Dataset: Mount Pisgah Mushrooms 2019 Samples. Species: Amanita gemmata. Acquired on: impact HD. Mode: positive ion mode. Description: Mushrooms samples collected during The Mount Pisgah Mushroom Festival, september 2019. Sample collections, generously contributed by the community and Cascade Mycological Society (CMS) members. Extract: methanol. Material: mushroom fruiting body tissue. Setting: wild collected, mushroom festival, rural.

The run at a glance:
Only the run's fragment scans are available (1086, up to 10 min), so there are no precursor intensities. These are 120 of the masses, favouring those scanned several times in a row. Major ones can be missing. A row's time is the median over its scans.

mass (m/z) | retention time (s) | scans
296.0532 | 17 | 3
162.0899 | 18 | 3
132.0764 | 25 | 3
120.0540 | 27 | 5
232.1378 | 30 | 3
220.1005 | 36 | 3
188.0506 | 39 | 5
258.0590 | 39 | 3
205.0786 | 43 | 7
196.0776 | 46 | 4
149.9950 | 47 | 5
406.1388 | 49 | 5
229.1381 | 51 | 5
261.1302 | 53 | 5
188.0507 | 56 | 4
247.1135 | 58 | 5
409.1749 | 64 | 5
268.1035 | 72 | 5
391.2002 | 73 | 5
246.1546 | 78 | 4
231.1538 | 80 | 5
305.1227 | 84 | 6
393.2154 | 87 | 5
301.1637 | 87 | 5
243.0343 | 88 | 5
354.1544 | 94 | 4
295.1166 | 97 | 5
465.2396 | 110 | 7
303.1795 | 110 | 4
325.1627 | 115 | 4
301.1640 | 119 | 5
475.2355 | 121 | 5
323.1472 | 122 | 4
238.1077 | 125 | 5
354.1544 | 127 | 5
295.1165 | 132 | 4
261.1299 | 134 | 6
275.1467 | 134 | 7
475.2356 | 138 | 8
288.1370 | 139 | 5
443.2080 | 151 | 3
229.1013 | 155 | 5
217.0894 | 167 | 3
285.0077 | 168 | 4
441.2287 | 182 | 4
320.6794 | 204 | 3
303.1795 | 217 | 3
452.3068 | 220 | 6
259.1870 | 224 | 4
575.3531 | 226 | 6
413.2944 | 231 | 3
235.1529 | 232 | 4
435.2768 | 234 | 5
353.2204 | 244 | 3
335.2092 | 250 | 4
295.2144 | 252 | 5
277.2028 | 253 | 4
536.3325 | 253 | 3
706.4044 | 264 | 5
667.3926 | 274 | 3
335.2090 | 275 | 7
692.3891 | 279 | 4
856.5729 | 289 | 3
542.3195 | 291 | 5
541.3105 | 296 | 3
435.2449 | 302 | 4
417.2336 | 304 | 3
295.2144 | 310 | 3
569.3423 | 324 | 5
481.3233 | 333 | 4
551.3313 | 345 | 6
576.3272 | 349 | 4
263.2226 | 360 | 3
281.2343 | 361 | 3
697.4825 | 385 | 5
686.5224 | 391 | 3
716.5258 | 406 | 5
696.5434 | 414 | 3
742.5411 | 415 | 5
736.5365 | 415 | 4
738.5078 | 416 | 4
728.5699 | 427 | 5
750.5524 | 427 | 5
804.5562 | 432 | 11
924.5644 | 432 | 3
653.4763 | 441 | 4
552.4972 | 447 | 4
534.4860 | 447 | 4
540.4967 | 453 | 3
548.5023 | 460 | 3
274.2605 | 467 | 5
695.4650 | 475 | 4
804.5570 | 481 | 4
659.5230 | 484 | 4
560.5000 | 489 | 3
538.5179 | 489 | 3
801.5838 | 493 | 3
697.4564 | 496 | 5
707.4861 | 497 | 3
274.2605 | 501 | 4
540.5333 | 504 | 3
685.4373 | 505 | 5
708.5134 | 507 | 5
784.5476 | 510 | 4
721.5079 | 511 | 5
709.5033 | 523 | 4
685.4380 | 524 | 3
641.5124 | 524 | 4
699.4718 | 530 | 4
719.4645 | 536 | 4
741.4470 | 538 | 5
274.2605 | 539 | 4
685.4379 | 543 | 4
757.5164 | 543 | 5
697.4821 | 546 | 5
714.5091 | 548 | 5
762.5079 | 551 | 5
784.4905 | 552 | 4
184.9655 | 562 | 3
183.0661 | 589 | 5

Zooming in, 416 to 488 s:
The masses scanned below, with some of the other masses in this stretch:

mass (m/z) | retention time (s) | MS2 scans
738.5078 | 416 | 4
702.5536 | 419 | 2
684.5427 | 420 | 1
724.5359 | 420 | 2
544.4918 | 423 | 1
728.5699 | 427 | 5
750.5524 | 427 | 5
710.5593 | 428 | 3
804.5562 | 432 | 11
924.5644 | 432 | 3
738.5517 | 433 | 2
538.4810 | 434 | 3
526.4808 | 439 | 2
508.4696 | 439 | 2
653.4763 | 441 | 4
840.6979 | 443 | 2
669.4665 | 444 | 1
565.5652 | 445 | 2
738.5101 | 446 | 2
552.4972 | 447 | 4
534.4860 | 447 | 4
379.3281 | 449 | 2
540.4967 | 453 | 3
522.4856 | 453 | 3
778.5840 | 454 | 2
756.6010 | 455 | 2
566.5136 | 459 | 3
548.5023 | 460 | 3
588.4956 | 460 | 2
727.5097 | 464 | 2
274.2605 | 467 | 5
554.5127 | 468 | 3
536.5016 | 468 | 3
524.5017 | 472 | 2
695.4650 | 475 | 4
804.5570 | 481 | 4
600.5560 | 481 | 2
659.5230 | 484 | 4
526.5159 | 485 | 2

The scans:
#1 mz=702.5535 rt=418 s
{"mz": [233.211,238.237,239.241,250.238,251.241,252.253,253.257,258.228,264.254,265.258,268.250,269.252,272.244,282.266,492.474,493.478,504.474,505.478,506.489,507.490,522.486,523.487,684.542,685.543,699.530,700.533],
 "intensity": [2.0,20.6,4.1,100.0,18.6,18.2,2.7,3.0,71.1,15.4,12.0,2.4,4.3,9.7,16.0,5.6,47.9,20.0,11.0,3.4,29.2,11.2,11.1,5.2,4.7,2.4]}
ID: Ion formula probably C39H76NO9+. Some main peaks are unassigned, so the spectrum may be mixed.

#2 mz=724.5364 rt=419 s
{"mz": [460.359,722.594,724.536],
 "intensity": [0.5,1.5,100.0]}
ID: Ion formula probably C39H75NNaO9+. This ion alone may not settle the call.

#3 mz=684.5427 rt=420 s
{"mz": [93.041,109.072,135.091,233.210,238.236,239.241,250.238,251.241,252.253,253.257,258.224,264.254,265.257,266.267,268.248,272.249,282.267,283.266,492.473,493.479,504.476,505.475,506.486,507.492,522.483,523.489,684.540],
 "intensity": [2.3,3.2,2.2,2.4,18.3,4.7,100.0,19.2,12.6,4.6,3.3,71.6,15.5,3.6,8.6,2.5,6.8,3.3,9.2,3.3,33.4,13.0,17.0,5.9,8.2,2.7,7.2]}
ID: Ion formula probably C39H74NO8+. This ion alone may not settle the call. Some main peaks are unassigned, so the spectrum may be mixed.

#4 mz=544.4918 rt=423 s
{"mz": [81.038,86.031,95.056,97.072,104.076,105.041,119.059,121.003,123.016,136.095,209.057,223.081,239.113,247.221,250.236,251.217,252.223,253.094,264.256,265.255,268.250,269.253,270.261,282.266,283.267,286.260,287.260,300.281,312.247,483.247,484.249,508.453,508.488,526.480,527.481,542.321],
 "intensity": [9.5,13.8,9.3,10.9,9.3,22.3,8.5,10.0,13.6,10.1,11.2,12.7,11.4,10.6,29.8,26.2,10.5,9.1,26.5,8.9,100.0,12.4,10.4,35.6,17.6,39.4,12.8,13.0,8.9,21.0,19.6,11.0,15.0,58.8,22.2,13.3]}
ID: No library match. No formula scored well. Losses from the precursor: H2O to 526.480. Small ions: 119.059 C7H7N2+.

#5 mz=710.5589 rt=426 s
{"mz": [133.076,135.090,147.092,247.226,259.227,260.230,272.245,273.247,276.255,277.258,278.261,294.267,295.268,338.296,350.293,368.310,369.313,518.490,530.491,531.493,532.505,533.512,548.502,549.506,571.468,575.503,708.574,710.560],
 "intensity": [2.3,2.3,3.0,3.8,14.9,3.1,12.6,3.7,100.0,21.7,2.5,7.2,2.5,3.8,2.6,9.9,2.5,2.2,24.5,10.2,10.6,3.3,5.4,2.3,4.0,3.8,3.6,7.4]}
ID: Ion formula probably C41H76NO8+. A better scan would help confirm this.

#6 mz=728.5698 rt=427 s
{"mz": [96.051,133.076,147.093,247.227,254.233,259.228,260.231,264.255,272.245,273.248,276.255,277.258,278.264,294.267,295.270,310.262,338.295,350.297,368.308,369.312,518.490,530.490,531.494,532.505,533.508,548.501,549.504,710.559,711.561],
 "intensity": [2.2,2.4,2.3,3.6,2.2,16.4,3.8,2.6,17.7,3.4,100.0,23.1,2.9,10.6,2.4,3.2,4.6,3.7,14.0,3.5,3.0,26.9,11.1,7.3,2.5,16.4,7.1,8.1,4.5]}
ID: Ion formula probably C41H78NO9+. A better scan would help confirm this.

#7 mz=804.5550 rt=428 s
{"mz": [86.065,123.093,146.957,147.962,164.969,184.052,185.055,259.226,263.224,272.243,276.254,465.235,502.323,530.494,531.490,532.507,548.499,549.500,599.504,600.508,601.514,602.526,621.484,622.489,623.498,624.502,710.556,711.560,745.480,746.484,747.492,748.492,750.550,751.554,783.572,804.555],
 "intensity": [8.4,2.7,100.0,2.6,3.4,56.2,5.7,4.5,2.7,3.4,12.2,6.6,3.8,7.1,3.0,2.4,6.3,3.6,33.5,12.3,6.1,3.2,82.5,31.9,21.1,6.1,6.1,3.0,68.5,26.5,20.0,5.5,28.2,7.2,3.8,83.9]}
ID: Ion formula probably C44H80NNaO8P+. A better scan would help confirm this. (p = 0.72)

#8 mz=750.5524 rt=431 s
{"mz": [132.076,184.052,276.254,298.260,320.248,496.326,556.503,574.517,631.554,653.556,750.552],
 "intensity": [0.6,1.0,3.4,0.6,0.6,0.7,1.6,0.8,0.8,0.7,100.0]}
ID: A weak lead: HexCer 35:2;O3, C41H77NO9, [M+Na]+. A better scan would help confirm this. (p = 0.65)

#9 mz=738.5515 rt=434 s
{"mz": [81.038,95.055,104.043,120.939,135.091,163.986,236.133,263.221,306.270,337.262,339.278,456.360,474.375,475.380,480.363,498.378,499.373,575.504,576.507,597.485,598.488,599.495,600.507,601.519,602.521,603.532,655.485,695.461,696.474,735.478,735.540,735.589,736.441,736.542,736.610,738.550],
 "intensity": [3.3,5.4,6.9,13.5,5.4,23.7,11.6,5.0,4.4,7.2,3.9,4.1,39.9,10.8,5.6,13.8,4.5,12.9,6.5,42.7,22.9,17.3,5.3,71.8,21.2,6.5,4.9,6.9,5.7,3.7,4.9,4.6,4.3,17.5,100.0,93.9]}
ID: Ion formula probably C40H77NNaO9+. This ion alone may not settle the call.

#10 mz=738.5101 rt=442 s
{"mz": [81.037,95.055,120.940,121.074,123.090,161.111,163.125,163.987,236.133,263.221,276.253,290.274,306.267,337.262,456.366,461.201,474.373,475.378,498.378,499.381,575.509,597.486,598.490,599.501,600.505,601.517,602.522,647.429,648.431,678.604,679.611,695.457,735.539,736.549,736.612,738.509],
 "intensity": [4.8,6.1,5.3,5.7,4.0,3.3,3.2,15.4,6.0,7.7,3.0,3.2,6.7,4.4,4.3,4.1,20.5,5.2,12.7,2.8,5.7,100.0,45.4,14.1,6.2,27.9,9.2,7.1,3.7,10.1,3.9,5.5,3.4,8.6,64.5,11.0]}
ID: Lipid: PE 36:5 (C41H72NO8P, [M+H]+).

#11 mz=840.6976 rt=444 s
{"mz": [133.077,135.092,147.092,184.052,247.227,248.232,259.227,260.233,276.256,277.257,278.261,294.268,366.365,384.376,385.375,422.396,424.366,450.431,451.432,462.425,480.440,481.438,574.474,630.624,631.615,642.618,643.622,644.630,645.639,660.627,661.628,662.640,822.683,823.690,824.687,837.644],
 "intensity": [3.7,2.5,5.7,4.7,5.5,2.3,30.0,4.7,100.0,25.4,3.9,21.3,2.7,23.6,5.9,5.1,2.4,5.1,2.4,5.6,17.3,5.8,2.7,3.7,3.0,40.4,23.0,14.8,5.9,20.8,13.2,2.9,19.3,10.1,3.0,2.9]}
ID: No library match. No formula scored well. Losses from the precursor: H2O to 822.683. Small ions: 147.092 C9H11N2+.

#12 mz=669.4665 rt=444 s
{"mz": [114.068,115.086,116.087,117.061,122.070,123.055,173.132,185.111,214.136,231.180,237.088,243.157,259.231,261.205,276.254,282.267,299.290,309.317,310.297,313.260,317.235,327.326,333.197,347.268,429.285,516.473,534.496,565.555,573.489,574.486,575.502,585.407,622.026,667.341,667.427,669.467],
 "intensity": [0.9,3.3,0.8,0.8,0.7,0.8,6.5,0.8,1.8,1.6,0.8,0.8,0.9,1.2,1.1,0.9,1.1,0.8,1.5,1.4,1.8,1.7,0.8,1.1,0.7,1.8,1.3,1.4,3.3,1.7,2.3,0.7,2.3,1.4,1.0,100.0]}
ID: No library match. No formula scored well. Small ions: 173.132 C13H17+, 115.086 C5H11N2O+.

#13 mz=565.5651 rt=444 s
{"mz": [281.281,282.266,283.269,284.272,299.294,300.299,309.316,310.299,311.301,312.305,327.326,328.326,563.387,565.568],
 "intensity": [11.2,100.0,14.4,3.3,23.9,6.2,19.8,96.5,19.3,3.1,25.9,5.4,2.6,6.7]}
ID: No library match. Tentative formulas, best first: C36H73N2O2+ 0.32.

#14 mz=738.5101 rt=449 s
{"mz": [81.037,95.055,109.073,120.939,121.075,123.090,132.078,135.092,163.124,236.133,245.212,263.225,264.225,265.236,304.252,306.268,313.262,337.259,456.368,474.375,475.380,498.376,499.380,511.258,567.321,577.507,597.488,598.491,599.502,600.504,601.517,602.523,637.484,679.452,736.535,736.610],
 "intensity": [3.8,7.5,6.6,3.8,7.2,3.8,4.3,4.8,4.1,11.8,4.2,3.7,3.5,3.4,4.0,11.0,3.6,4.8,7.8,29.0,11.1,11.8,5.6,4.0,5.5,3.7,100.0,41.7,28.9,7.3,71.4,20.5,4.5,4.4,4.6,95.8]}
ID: phosphatidylethanolamine; PE 36:5; C41H72NO8P; [M+H]+.

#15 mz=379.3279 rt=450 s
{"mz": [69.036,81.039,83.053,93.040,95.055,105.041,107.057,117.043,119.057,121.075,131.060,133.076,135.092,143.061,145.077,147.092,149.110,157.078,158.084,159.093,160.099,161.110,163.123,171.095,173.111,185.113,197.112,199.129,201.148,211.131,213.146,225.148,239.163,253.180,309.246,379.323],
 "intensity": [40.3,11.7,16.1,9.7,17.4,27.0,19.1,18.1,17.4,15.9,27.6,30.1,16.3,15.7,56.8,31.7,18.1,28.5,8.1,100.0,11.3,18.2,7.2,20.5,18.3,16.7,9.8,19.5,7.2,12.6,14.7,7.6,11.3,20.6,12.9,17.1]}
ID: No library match. No formula scored well. Small ions: 163.123 C10H15N2+, 143.061 C9H7N2+, 135.092 C8H11N2+, 133.076 C8H9N2+, 131.060 C8H7N2+.

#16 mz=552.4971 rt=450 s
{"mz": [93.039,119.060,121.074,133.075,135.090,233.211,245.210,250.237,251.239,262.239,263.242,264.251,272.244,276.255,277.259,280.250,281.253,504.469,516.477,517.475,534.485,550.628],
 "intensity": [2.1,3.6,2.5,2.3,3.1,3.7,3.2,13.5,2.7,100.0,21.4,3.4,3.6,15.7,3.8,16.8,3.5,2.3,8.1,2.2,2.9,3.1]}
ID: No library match. Tentative formulas, best first: C34H66NO4+ 0.68. The first would be C34H65NO4 as [M+H]+.

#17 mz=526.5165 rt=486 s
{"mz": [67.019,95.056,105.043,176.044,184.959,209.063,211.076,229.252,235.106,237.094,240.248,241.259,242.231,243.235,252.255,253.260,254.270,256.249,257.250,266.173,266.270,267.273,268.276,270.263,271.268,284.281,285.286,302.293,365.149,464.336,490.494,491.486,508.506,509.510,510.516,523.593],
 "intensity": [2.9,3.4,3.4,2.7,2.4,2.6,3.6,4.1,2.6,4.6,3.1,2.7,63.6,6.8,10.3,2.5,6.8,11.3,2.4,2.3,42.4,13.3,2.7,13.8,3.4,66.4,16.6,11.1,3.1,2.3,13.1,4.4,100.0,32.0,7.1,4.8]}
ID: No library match. No formula scored well. Losses from the precursor: H2O to 508.506, 2 H2O to 490.494.

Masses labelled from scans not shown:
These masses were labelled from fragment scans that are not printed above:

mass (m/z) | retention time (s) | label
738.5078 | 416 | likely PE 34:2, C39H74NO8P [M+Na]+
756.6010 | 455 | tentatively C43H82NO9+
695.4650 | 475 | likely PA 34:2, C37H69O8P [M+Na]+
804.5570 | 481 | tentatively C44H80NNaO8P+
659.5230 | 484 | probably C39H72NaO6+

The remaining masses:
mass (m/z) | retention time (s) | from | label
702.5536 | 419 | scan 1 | tentatively C39H76NO9+ (the spectrum may be mixed)
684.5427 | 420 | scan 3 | tentatively C39H74NO8+ (the spectrum may be mixed)
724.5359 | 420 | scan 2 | tentatively C39H75NNaO9+
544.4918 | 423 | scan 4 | not assigned
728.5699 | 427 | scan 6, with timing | probably [M+H]+ of the molecule that gives 750.5524 (tentatively HexCer 35:2;O3)
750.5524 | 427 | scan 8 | tentatively HexCer 35:2;O3, C41H77NO9 [M+Na]+
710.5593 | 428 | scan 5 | tentatively C41H76NO8+
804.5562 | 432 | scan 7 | tentatively C44H80NNaO8P+
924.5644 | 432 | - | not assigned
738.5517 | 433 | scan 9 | tentatively C40H77NNaO9+
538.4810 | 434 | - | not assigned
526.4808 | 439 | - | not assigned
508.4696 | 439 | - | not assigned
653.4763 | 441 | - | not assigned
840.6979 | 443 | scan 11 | not assigned
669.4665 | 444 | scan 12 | not assigned
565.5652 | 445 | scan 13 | not assigned
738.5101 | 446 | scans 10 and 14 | PE 36:5, C41H72NO8P [M+H]+
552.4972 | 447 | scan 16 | not assigned
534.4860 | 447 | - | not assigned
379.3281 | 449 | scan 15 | not assigned
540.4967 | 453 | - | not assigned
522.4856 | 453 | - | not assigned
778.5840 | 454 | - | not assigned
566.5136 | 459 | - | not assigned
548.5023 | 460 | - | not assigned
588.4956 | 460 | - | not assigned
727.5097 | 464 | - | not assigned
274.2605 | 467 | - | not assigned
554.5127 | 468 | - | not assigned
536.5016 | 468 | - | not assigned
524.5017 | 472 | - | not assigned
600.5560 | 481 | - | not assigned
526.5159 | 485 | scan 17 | not assigned

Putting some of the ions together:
- At 427 s, 2 masses probably come from one molecule, tentatively HexCer 35:2;O3 (C41H77NO9): 750.5524 [M+Na]+ and 728.5699 [M+H]+.